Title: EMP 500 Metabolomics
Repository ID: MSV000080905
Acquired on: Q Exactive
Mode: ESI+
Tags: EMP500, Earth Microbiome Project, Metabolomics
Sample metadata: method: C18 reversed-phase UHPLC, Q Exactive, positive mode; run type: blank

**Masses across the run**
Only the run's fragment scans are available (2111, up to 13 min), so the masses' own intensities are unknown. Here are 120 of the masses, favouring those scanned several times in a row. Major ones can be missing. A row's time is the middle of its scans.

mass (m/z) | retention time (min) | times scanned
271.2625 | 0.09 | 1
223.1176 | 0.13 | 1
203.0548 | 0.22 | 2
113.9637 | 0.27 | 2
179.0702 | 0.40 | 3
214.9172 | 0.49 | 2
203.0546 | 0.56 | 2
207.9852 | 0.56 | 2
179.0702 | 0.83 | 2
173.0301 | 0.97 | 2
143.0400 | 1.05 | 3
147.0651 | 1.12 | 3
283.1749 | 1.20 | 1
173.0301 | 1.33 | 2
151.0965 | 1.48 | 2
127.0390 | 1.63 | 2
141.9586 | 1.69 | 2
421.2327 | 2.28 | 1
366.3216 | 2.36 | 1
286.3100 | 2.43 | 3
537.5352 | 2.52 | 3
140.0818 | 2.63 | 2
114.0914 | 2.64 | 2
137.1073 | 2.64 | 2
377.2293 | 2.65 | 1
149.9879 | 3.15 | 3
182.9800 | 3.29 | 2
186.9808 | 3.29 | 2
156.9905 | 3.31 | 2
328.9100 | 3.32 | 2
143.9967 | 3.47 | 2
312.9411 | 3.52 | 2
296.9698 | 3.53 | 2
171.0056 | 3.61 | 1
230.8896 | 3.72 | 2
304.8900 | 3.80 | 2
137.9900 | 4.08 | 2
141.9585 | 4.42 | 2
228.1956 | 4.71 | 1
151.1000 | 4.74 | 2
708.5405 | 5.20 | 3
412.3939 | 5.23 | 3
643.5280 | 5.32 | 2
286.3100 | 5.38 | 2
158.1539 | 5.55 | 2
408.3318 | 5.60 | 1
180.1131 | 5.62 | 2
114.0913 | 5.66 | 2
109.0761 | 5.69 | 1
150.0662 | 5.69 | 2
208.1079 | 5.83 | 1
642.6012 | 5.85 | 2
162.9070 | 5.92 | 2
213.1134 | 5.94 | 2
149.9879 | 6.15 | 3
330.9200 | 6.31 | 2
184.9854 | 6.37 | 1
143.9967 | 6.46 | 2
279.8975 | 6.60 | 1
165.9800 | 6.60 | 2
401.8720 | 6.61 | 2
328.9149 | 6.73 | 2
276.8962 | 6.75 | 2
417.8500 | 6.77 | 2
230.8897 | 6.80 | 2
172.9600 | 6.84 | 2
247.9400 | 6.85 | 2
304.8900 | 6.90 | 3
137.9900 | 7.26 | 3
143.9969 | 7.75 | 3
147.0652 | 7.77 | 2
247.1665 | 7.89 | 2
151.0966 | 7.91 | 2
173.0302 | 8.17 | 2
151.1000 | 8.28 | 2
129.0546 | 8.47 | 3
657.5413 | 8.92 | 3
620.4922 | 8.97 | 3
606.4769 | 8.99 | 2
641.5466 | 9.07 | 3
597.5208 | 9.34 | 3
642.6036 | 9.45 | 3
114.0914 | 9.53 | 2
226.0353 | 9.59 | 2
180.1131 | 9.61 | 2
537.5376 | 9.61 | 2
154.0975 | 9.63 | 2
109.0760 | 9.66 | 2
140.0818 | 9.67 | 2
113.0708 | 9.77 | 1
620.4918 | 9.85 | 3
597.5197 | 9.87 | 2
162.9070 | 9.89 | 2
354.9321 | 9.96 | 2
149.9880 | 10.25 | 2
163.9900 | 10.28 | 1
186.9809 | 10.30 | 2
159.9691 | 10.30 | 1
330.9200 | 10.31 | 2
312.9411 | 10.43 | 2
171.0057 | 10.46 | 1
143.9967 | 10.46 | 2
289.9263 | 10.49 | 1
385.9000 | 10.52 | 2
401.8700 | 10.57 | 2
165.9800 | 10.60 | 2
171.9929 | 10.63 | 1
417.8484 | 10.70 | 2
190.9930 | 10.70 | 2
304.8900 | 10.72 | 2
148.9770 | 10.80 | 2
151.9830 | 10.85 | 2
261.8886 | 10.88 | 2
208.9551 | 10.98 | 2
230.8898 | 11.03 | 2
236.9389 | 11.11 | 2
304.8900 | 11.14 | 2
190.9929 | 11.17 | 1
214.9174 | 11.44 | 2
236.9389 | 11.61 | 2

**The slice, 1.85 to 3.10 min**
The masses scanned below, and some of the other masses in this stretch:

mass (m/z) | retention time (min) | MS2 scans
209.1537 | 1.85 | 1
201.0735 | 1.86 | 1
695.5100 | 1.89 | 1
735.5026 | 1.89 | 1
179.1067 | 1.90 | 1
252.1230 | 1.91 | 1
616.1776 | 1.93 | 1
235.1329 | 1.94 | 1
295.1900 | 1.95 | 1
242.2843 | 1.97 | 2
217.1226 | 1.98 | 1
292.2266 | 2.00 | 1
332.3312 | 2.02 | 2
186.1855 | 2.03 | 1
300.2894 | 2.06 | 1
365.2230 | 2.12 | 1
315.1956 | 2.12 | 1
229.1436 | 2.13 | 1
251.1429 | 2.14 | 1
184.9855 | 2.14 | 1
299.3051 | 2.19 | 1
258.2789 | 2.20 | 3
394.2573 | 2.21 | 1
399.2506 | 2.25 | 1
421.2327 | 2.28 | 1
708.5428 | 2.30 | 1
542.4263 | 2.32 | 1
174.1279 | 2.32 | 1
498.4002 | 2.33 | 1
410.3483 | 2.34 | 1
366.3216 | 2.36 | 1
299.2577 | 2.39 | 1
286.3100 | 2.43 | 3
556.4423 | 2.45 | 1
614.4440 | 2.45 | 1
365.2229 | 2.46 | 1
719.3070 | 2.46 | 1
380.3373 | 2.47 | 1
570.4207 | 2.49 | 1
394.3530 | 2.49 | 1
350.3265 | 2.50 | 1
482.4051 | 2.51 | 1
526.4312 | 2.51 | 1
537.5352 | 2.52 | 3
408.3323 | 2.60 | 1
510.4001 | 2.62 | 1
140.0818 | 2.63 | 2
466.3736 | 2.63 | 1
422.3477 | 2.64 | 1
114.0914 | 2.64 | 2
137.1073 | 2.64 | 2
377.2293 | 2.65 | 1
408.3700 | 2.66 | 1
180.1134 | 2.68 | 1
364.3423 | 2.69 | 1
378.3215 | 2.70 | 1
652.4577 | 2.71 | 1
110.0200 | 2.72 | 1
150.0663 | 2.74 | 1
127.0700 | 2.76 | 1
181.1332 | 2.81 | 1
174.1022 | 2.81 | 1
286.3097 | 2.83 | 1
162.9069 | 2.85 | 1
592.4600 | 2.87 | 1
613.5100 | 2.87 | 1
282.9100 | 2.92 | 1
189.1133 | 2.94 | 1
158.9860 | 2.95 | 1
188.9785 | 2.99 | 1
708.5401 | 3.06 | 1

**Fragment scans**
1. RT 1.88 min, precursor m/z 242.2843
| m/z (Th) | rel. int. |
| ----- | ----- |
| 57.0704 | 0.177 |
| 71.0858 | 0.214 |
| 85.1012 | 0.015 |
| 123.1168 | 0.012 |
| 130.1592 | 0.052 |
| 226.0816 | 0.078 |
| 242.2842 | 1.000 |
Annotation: Ion formula C16H36N+; adduct and structure open.
Fragment ions:
242.2842 C16H36N+ (precursor)
130.1592 C8H20N+
85.1012 C6H13+
71.0858 C5H11+
57.0704 C4H9+

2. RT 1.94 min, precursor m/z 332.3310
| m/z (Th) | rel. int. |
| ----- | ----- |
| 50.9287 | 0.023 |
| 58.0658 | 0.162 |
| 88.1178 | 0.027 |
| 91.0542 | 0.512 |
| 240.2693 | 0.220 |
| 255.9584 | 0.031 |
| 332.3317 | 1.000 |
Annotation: Ion formula C23H42N+; adduct and structure open.
Fragment ions:
332.3317 C23H42N+ (precursor)
240.2693 C16H34N+ (C7H8 lost)
91.0542 C7H7+
58.0658 C3H8N+

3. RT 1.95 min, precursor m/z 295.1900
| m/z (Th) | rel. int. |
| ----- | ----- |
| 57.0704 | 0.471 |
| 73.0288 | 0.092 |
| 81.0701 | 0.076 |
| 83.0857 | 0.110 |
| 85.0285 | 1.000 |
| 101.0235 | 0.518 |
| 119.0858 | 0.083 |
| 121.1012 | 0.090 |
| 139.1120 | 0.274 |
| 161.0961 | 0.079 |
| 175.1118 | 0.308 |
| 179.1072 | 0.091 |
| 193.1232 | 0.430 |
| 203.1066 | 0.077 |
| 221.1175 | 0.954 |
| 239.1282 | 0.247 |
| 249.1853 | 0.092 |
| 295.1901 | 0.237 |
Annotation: Ion C17H27O4+, likely [M+H]+ of C17H26O4; structure open.
Fragment ions:
295.1901 C17H27O4+ (precursor)
249.1853 C16H25O2+ (CH2O2 lost)
239.1282 C13H19O4+ (C4H8 lost)
221.1175 C13H17O3+ (C4H10O lost)
193.1232 C12H17O2+
179.1072 C11H15O2+
175.1118 C12H15O+
161.0961 C11H13O+
139.1120 C9H15O+
121.1012 C9H13+
119.0858 C9H11+
101.0235 C4H5O3+
85.0285 C4H5O2+
83.0857 C6H11+
81.0701 C6H9+
73.0288 C3H5O2+
57.0704 C4H9+

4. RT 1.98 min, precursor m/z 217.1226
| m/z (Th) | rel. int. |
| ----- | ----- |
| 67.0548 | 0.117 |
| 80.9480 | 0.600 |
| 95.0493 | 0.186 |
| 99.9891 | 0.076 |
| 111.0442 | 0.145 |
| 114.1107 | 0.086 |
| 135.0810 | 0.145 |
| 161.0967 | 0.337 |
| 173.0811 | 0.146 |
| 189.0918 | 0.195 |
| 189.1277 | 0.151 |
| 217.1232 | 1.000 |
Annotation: Ion formula C14H17O2+; adduct and structure open.
Fragment ions:
217.1232 C14H17O2+ (precursor)
189.1277 C13H17O+ (CO lost)
189.0918 C12H13O2+ (C2H4 lost)
161.0967 C11H13O+ (C3H4O lost)
135.0810 C9H11O+ (C5H6O lost)
111.0442 C6H7O2+
95.0493 C6H7O+
67.0548 C5H7+

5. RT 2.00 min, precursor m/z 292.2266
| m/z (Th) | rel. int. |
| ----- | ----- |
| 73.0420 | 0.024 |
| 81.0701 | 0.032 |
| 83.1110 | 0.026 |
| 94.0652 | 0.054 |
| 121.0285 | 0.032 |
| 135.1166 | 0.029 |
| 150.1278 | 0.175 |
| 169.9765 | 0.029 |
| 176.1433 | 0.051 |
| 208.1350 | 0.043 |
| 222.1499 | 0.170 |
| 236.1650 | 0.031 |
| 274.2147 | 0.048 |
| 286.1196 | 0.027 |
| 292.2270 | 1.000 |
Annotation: Ion formula C18H30NO2+; adduct and structure open.
Fragment ions:
292.2270 C18H30NO2+ (precursor)
236.1650 C14H22NO2+ (C4H8 lost)
222.1499 C13H20NO2+ (C5H10 lost)
176.1433 C12H18N+
150.1278 C10H16N+
135.1166 C10H15+
121.0285 C7H5O2+
94.0652 C6H8N+
81.0701 C6H9+

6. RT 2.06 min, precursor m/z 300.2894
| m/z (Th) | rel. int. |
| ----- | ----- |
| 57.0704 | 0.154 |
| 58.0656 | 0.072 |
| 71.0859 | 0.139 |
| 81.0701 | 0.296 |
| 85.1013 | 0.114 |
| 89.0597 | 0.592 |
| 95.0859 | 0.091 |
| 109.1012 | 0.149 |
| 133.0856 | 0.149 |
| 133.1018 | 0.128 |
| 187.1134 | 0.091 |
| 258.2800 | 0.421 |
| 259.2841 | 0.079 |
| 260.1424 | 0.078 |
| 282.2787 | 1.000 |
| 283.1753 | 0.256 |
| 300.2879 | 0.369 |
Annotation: Ion formula C18H38NO2+; adduct and structure open.
Possible structures for C18H37NO2 [M+H]+ (probability):
3-dehydro-sphinganine, CCCCCCCCCCCCCCCC(=O)C(N)CO: 17%
N-[(2S,3R)-3-hydroxyhexadecan-2-yl]acetamide, CCCCCCCCCCCCCC(O)C(C)NC(C)=O: 7%
5-hydroxy,3E-sphingosine, CCCCCCCCCCCCCC(O)C=CC(N)CO: 3%
not listed: 73%
Fragment ions:
300.2879 C18H38NO2+ (precursor)
282.2787 C18H36NO+ (H2O lost)
258.2800 C16H36NO+ (C2H2O lost)
133.1018 C10H13+
109.1012 C8H13+
95.0859 C7H11+
85.1013 C6H13+
81.0701 C6H9+
71.0859 C5H11+
58.0656 C3H8N+
57.0704 C4H9+

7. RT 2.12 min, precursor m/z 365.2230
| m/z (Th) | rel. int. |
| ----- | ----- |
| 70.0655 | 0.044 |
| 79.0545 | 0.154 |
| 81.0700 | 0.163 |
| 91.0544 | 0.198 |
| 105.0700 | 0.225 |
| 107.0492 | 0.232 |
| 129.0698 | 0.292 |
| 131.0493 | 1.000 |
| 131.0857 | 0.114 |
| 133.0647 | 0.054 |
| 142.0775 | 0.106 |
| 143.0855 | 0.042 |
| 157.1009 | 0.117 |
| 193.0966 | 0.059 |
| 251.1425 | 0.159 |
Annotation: Ion formula probably C23H29N2O2+.
Fragment ions:
251.1425 C18H19O+
193.0966 C10H13N2O2+
157.1009 C12H13+
143.0855 C11H11+
142.0775 C11H10+•
133.0647 C9H9O+
131.0857 C10H11+
131.0493 C9H7O+
129.0698 C10H9+
107.0492 C7H7O+
105.0700 C8H9+
91.0544 C7H7+
81.0700 C6H9+
79.0545 C6H7+
70.0655 C4H8N+

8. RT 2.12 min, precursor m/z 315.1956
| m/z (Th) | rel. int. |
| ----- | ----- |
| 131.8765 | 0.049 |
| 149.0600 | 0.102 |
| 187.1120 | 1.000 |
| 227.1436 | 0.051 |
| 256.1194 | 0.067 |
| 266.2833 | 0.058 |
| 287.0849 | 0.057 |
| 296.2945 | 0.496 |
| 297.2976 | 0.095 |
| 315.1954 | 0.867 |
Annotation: [M+H]+ of C20H26O3; a weak lead is CC(C)c1ccc2c(c1)C(=O)CC1C(C)(C(=O)O)CCCC21C or something close to it.
Possible structures for C20H26O3 [M+H]+ (probability):
CC(C)c1ccc2c(c1)C(=O)CC1C(C)(C(=O)O)CCCC21C: 49%
not listed: 51%
Fragment ions:
315.1954 C20H27O3+ (precursor)
227.1436 C16H19O+ (C4H8O2 lost)
187.1120 C13H15O+
149.0600 C9H9O2+

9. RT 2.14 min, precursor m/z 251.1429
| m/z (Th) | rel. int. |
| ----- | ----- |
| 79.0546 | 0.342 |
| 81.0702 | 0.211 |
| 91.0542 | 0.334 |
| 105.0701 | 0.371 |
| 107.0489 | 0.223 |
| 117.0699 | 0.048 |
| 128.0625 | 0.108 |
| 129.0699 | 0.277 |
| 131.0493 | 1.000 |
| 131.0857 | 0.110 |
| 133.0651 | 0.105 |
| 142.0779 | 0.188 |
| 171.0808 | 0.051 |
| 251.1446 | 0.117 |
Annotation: Ion formula C18H19O+; adduct and structure open.
Fragment ions:
251.1446 C18H19O+ (precursor)
171.0808 C12H11O+ (C6H8 lost)
142.0779 C11H10+•
133.0651 C9H9O+
131.0857 C10H11+
131.0493 C9H7O+
129.0699 C10H9+
128.0625 C10H8+•
117.0699 C9H9+
107.0489 C7H7O+
105.0701 C8H9+
91.0542 C7H7+
81.0702 C6H9+
79.0546 C6H7+

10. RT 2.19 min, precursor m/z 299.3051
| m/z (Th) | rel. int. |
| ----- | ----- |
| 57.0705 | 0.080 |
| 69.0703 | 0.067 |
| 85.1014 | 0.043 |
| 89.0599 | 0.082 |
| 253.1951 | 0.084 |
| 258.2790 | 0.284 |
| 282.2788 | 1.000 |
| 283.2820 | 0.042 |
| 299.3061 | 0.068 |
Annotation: Ion formula C18H39N2O+; adduct and structure open.
Fragment ions:
299.3061 C18H39N2O+ (precursor)
282.2788 C18H36NO+ (NH3 lost)
258.2790 C16H36NO+ (C2H3N lost)
85.1014 C6H13+
69.0703 C5H9+
57.0705 C4H9+

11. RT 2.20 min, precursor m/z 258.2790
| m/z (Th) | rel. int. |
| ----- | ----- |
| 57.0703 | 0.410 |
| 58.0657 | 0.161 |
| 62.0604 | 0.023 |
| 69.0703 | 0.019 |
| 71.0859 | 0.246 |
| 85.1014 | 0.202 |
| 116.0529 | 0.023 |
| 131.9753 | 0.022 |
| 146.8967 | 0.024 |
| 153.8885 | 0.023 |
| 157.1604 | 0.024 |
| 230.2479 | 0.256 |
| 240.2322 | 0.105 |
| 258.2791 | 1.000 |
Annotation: Ion formula C16H36NO+; adduct and structure open. May be an in-source fragment.
Fragment ions:
258.2791 C16H36NO+ (precursor)
230.2479 C14H32NO+ (C2H4 lost)
85.1014 C6H13+
71.0859 C5H11+
69.0703 C5H9+
62.0604 C2H8NO+
58.0657 C3H8N+
57.0703 C4H9+

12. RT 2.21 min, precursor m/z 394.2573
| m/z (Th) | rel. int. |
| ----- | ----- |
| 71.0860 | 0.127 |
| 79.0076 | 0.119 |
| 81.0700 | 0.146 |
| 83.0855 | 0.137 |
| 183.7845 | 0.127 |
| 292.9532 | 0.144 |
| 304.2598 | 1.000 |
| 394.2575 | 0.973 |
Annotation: Ion formula probably C20H37NNaO5+. This ion alone may not settle the call.
Fragment ions:
394.2575 C20H37NNaO5+ (precursor)
83.0855 C6H11+
81.0700 C6H9+
71.0860 C5H11+

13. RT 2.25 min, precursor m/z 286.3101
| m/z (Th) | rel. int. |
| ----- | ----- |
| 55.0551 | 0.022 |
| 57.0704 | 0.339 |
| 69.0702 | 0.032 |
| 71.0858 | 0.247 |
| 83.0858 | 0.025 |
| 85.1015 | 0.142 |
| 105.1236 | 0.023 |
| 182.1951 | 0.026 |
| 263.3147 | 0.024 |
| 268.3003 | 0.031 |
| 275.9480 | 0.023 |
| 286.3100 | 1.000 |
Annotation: Ion formula C18H40NO+; adduct and structure open.
Fragment ions:
286.3100 C18H40NO+ (precursor)
268.3003 C18H38N+ (H2O lost)
85.1015 C6H13+
83.0858 C6H11+
71.0858 C5H11+
69.0702 C5H9+
57.0704 C4H9+
55.0551 C4H7+

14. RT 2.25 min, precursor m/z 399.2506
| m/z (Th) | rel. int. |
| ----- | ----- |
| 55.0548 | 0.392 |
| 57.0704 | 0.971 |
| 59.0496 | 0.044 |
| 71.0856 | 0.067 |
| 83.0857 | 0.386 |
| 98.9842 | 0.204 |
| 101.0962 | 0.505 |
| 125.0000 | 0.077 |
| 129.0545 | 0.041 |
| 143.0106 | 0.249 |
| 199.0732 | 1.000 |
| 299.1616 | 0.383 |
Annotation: [M+H]+ of C18H39O7P: Tri(butoxyethyl)phosphate, CCCCOCCOP(=O)(OCCOCCCC)OCCOCCCC, or an isomer much like it.
Possible structures for C18H39O7P [M+H]+ (probability):
Tri(butoxyethyl)phosphate, CCCCOCCOP(=O)(OCCOCCCC)OCCOCCCC: 48%
not listed: 52%
Fragment ions:
299.1616 C12H28O6P+
199.0732 C6H16O5P+
143.0106 C2H8O5P+
129.0545 C6H9O3+
125.0000 C2H6O4P+
101.0962 C6H13O+
98.9842 H4O4P+
83.0857 C6H11+
71.0856 C5H11+
59.0496 C3H7O+
57.0704 C4H9+
55.0548 C4H7+

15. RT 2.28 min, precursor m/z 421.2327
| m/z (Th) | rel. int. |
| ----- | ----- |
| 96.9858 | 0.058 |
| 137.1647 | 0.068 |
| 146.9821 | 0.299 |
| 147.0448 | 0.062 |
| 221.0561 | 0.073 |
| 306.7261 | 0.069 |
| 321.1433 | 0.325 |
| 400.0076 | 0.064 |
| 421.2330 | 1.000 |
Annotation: Appears at about the same time as scan 14, and the two masses fit one molecule, C18H39O7P, as [M+H]+ there and [M+Na]+ here. Tentatively Tri(butoxyethyl)phosphate, CCCCOCCOP(=O)(OCCOCCCC)OCCOCCCC (C18H39O7P, [M+Na]+). Likely class: Organic phosphoric acids and derivatives.
Possible structures for C18H39O7P [M+Na]+ (probability):
Tri(butoxyethyl)phosphate, CCCCOCCOP(=O)(OCCOCCCC)OCCOCCCC: 72%
not listed: 28%
Fragment ions:
421.2330 C18H39NaO7P+ (precursor)
321.1433 C12H27NaO6P+
221.0561 C6H15NaO5P+
147.0448 C9H7O2+
146.9821 C2H5NaO4P+

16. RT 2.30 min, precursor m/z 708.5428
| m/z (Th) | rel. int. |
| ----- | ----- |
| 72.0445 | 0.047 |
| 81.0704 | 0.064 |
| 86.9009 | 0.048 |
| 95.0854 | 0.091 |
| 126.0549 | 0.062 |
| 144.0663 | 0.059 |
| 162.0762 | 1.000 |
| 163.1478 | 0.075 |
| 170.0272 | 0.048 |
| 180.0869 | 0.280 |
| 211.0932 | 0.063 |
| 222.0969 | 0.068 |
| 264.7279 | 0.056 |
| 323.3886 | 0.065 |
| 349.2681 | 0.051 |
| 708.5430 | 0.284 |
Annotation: [M+H]+ of C41H73NO8; probably Bacteriohopanetetrol carbapseudopentose ether, CC(CCC(O)C(O)C(O)COC1C(N)C(O)C(O)C1(O)CO)C1CCC2(C)C1CCC1(C)C2CCC2C3(C)CCCC(C)(C)C3CCC21C or a near isomer.
Possible structures for C41H73NO8 [M+H]+ (probability):
Bacteriohopanetetrol carbapseudopentose ether, CC(CCC(O)C(O)C(O)COC1C(N)C(O)C(O)C1(O)CO)C1CCC2(C)C1CCC1(C)C2CCC2C3(C)CCCC(C)(C)C3CCC21C: 30%
Bacteriohopanetetrol glucosamine, CC(CCC(O)C(O)C(O)COC1OC(CO)C(O)C(O)C1N)C1CCC2(C)C1CCC1(C)C2CCC2C3(C)CCCC(C)(C)C3CCC21C: 4%
not listed: 66%
Fragment ions:
708.5430 C41H74NO8+ (precursor)
222.0969 C8H16NO6+
180.0869 C6H14NO5+
163.1478 C12H19+
162.0762 C6H12NO4+
144.0663 C6H10NO3+
126.0549 C6H8NO2+
95.0854 C7H11+
81.0704 C6H9+
72.0445 C3H6NO+

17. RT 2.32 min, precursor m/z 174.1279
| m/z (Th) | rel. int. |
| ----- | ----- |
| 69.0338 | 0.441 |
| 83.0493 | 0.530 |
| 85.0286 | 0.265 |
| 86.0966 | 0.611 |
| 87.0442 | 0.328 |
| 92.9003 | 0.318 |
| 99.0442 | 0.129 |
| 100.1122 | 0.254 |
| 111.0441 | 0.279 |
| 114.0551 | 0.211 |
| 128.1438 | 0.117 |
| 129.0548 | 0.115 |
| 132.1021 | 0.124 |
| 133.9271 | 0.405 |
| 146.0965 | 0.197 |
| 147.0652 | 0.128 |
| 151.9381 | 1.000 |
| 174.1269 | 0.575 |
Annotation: Ion formula probably C12H16N+. The call may need more than this one scan. Much of the strong signal is not assigned to this ion.

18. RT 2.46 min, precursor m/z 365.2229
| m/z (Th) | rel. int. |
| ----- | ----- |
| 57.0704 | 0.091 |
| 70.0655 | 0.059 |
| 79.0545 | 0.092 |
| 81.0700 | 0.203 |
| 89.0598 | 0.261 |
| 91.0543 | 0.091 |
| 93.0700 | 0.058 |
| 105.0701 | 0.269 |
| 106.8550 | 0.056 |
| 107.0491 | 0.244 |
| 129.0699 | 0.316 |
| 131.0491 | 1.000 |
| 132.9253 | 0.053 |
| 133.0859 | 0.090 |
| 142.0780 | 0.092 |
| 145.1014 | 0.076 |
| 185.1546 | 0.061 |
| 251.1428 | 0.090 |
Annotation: Ion formula probably C23H29N2O2+.
Fragment ions:
251.1428 C18H19O+
185.1546 C11H21O2+
145.1014 C11H13+
131.0491 C9H7O+
129.0699 C10H9+
107.0491 C7H7O+
105.0701 C8H9+
93.0700 C7H9+
91.0543 C7H7+
81.0700 C6H9+
79.0545 C6H7+
70.0655 C4H8N+
57.0704 C4H9+

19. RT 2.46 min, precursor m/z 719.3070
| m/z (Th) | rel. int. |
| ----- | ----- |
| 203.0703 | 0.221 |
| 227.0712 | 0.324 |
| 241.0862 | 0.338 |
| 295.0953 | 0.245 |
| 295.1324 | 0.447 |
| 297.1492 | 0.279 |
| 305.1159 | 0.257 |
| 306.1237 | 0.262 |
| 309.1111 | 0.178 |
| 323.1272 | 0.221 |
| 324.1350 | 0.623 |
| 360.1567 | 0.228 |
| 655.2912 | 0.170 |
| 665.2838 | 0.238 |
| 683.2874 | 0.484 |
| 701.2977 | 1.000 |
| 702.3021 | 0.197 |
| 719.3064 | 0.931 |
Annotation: Ion formula probably C40H47O12+.
Possible structures for C40H46O12 [M+H]+ (probability):
Mycopyranone, CCC(C)CCC1OC(=O)c2c(cc3cc(OC)c(-c4c(OC)cc5cc6c(c(O)c5c4O)C(=O)OC(CCC(C)CC)C6O)c(O)c3c2O)C1O: 29%
not listed: 71%
Fragment ions:
719.3064 C40H47O12+ (precursor)
701.2977 C40H45O11+ (H2O lost)
683.2874 C40H43O10+ (2 H2O lost)
655.2912 C39H43O9+ (CH2O2 + H2O lost)
360.1567 C20H24O6+•
324.1350 C20H20O4+•
323.1272 C20H19O4+
309.1111 C19H17O4+
297.1492 C19H21O3+
295.1324 C19H19O3+
241.0862 C15H13O3+
227.0712 C14H11O3+
203.0703 C12H11O3+

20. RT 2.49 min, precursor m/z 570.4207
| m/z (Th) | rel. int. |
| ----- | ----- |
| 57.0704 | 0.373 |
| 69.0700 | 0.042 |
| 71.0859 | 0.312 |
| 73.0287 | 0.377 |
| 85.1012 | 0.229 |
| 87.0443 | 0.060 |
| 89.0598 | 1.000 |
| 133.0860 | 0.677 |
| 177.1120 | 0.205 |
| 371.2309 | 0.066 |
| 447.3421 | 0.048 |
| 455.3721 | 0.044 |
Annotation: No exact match. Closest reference: Polidocanol, CCCCCCCCCCCCOCCOCCOCCOCCOCCOCCOCCOCCOCCO ([M+NH4]+ 600.4681), shifted by -30.0470 (-C2H6). So [M+NH4]+ of C28H56O10. The formula is firmer than the structure.
Fragment ions:
177.1120 C8H17O4+
133.0860 C6H13O3+
89.0598 C4H9O2+
87.0443 C4H7O2+
85.1012 C6H13+
71.0859 C5H11+
69.0700 C5H9+
57.0704 C4H9+

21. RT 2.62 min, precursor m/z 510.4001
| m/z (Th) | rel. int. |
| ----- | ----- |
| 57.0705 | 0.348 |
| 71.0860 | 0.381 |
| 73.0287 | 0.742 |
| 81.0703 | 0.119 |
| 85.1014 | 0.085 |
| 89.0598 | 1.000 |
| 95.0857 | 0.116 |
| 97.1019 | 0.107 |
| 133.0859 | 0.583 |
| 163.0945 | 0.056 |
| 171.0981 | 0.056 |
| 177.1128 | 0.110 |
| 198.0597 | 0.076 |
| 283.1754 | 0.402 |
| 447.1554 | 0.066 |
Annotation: Ion C26H56NO8+, likely [M+NH4]+ of C26H52O8; structure open.
Fragment ions:
283.1754 C12H27O7+
177.1128 C8H17O4+
133.0859 C6H13O3+
97.1019 C7H13+
95.0857 C7H11+
89.0598 C4H9O2+
85.1014 C6H13+
81.0703 C6H9+
73.0287 C3H5O2+
71.0860 C5H11+
57.0705 C4H9+

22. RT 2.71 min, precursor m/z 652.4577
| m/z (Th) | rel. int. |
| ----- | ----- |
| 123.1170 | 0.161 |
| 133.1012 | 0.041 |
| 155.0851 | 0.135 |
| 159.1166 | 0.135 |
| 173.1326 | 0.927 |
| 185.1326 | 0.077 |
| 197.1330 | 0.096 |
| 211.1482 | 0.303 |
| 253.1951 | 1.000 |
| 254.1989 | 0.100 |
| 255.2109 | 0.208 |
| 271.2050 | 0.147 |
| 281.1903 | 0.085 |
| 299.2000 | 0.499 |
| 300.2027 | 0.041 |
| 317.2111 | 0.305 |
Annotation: Ion C40H62NO6+, likely [M+NH4]+ of C40H58O6; structure open.
Fragment ions:
317.2111 C20H29O3+
299.2000 C20H27O2+
281.1903 C20H25O+
271.2050 C19H27O+
255.2109 C19H27+
253.1951 C19H25+
211.1482 C16H19+
197.1330 C15H17+
185.1326 C14H17+
173.1326 C13H17+
159.1166 C12H15+
155.0851 C12H11+
133.1012 C10H13+
123.1170 C9H15+

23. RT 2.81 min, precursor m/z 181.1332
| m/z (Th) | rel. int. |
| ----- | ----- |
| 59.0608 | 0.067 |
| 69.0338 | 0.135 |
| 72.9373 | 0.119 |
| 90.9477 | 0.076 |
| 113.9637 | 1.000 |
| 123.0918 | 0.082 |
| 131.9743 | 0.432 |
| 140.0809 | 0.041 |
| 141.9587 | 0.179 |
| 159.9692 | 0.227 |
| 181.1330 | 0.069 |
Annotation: Small ions: 123.0918 C7H11N2+, 69.0338 C4H5O+, 59.0608 C2H7N2+.

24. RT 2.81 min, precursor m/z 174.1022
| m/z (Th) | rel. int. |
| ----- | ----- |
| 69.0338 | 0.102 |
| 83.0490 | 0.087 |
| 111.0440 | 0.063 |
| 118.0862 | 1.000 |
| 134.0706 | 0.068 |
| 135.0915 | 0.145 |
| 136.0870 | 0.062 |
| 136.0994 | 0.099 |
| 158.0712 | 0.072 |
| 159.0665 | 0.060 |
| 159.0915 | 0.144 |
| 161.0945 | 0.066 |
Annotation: Small ions: 159.0915 C10H11N2+, 158.0712 C9H8N3+, 136.0870 C7H10N3+.

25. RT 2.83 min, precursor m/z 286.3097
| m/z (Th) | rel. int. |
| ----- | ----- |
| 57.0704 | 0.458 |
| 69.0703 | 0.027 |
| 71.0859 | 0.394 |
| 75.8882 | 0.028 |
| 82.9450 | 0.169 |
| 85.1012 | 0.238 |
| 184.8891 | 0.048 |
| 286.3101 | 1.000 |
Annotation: Ion formula C18H40NO+; adduct and structure open.
Fragment ions:
286.3101 C18H40NO+ (precursor)
85.1012 C6H13+
71.0859 C5H11+
69.0703 C5H9+
57.0704 C4H9+

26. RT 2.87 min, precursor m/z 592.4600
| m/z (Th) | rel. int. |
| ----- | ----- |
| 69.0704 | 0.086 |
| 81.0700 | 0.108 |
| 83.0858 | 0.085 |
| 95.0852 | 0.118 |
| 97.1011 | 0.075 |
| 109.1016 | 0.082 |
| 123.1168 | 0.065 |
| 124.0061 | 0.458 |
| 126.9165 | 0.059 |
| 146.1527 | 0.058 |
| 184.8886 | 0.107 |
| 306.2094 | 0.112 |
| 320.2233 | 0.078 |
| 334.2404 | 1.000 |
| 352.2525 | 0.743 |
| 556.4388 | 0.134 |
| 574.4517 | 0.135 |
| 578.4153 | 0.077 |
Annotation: Ion C32H66NO6S+, likely [M+H]+ of C32H65NO6S; structure open.
Possible structures for C32H65NO6S [M+H]+ (probability):
CC(C)CCCCCCCCCCCC(O)C(CS(=O)(=O)O)NC(=O)C(O)CCCCCCCCCCC(C)C: 23%
CCCCCCCCCCCCCCC(O)C(CS(=O)(=O)O)NC(=O)C(O)CCCCCCCCCCCCC: 3%
not listed: 74%
Fragment ions:
574.4517 C32H64NO5S+ (H2O lost)
556.4388 C32H62NO4S+ (2 H2O lost)
352.2525 C17H38NO4S+
334.2404 C17H36NO3S+
320.2233 C19H30NO3+
306.2094 C15H32NO3S+
124.0061 C2H6NO3S+
123.1168 C9H15+
109.1016 C8H13+
97.1011 C7H13+
95.0852 C7H11+
83.0858 C6H11+
81.0700 C6H9+
69.0704 C5H9+

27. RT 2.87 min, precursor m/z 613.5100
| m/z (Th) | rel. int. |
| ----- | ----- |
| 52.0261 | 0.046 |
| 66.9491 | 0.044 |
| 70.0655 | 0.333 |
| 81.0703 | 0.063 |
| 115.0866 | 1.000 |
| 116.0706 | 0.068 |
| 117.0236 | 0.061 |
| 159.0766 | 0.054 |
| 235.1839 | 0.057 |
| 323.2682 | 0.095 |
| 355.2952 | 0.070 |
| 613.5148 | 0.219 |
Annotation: Small ions: 159.0766 C6H11N2O3+, 116.0706 C5H10NO2+, 115.0866 C5H11N2O+, 81.0703 C6H9+, 70.0655 C4H8N+.

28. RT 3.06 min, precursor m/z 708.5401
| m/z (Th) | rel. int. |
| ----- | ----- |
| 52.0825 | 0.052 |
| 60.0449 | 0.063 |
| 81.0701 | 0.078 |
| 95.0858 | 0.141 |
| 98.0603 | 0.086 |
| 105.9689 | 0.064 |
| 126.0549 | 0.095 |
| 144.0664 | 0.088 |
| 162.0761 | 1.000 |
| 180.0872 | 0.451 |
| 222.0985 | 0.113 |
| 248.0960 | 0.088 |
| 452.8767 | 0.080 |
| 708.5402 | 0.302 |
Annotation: [M+H]+ of C41H73NO8; probably Bacteriohopanetetrol carbapseudopentose ether, CC(CCC(O)C(O)C(O)COC1C(N)C(O)C(O)C1(O)CO)C1CCC2(C)C1CCC1(C)C2CCC2C3(C)CCCC(C)(C)C3CCC21C or a near isomer.
Possible structures for C41H73NO8 [M+H]+ (probability):
Bacteriohopanetetrol carbapseudopentose ether, CC(CCC(O)C(O)C(O)COC1C(N)C(O)C(O)C1(O)CO)C1CCC2(C)C1CCC1(C)C2CCC2C3(C)CCCC(C)(C)C3CCC21C: 31%
Bacteriohopanetetrol glucosamine, CC(CCC(O)C(O)C(O)COC1OC(CO)C(O)C(O)C1N)C1CCC2(C)C1CCC1(C)C2CCC2C3(C)CCCC(C)(C)C3CCC21C: 4%
not listed: 65%
Fragment ions:
708.5402 C41H74NO8+ (precursor)
180.0872 C6H14NO5+
162.0761 C6H12NO4+
144.0664 C6H10NO3+
126.0549 C6H8NO2+
98.0603 C5H8NO+
95.0858 C7H11+
81.0701 C6H9+
60.0449 C2H6NO+

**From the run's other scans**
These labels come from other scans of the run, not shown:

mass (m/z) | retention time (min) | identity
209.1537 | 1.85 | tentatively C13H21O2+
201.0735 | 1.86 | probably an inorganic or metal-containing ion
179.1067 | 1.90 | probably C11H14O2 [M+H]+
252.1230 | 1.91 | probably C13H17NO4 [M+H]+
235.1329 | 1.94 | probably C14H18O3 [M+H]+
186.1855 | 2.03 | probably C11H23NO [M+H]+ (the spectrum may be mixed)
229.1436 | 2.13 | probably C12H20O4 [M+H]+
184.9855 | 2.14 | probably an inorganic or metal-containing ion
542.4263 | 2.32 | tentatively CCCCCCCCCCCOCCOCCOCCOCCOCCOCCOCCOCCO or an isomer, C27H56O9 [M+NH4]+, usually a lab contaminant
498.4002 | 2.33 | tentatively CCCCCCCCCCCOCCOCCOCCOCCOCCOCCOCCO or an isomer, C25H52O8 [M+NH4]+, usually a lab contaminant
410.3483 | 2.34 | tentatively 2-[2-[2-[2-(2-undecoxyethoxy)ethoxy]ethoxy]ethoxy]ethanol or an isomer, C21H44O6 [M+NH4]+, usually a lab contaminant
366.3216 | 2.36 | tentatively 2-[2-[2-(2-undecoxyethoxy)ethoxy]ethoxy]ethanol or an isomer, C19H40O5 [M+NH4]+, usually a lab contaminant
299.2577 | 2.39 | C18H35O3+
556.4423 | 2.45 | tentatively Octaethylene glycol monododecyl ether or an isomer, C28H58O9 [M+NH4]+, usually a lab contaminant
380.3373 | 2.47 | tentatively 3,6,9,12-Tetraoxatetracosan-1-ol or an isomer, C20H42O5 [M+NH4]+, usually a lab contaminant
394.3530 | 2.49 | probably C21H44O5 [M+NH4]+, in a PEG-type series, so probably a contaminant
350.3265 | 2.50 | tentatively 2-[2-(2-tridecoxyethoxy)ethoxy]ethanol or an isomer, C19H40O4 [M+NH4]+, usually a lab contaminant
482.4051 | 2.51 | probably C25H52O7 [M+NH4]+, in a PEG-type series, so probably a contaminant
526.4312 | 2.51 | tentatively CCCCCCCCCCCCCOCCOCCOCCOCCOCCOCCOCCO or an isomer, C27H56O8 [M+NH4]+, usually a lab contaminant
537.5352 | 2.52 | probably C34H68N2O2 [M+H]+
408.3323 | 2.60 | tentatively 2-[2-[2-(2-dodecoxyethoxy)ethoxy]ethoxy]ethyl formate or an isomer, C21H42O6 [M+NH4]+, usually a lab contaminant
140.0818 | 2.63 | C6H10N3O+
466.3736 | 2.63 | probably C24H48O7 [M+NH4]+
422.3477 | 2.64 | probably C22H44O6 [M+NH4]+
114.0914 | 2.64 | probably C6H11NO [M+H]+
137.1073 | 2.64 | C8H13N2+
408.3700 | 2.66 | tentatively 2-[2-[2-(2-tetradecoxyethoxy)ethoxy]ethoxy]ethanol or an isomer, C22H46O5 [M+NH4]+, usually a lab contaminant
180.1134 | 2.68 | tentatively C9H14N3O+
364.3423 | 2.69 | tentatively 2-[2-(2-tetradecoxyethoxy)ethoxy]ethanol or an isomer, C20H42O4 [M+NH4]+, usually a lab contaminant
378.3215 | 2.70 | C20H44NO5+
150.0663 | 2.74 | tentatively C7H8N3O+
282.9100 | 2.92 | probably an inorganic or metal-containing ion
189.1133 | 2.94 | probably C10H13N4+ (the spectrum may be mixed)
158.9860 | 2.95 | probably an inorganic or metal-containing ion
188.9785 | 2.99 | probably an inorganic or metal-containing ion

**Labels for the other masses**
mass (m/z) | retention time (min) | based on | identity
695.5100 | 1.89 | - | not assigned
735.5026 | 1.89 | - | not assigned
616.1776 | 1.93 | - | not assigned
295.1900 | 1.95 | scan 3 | probably C17H26O4 [M+H]+
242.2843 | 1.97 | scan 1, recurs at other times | C16H36N+ (perhaps background, or a peak's tail)
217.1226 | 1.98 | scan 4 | C14H17O2+
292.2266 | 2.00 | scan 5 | C18H30NO2+
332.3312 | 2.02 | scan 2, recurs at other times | C23H42N+ (perhaps background, or a peak's tail)
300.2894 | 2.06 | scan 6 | C18H38NO2+
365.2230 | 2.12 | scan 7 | tentatively C23H29N2O2+
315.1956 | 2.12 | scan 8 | tentatively CC(C)c1ccc2c(c1)C(=O)CC1C(C)(C(=O)O)CCCC21C or an isomer, C20H26O3 [M+H]+
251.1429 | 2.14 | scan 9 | C18H19O+
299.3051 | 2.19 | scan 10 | C18H39N2O+
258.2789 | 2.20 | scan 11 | C16H36NO+
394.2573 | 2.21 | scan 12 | tentatively C20H37NNaO5+
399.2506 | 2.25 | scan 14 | Tri(butoxyethyl)phosphate or an isomer, C18H39O7P [M+H]+, usually a lab contaminant
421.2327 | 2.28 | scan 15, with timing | probably [M+Na]+ of the molecule that gives 399.2506 (Tri(butoxyethyl)phosphate or an isomer), usually a lab contaminant
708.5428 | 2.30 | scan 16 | likely Bacteriohopanetetrol carbapseudopentose ether or an isomer, C41H73NO8 [M+H]+
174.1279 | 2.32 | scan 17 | tentatively C12H16N+ (the spectrum may be mixed)
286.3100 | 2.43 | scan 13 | C18H40NO+
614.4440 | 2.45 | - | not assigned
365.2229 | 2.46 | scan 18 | tentatively C23H29N2O2+
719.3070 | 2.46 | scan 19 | tentatively C40H47O12+
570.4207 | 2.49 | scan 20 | probably C28H56O10 [M+NH4]+
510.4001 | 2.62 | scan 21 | probably C26H52O8 [M+NH4]+
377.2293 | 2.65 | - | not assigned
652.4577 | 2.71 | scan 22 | probably C40H58O6 [M+NH4]+
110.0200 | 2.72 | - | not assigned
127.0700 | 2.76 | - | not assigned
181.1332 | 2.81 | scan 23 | not assigned
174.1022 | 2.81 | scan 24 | not assigned
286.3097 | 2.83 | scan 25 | C18H40NO+
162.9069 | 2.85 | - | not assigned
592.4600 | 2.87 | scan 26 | probably C32H65NO6S [M+H]+
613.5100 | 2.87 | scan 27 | not assigned
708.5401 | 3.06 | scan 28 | likely Bacteriohopanetetrol carbapseudopentose ether or an isomer, C41H73NO8 [M+H]+

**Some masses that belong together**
- At 2.25 min, 2 masses probably come from one molecule, Tri(butoxyethyl)phosphate or an isomer (C18H39O7P), usually a lab contaminant: 399.2506 [M+H]+ and 421.2327 [M+Na]+.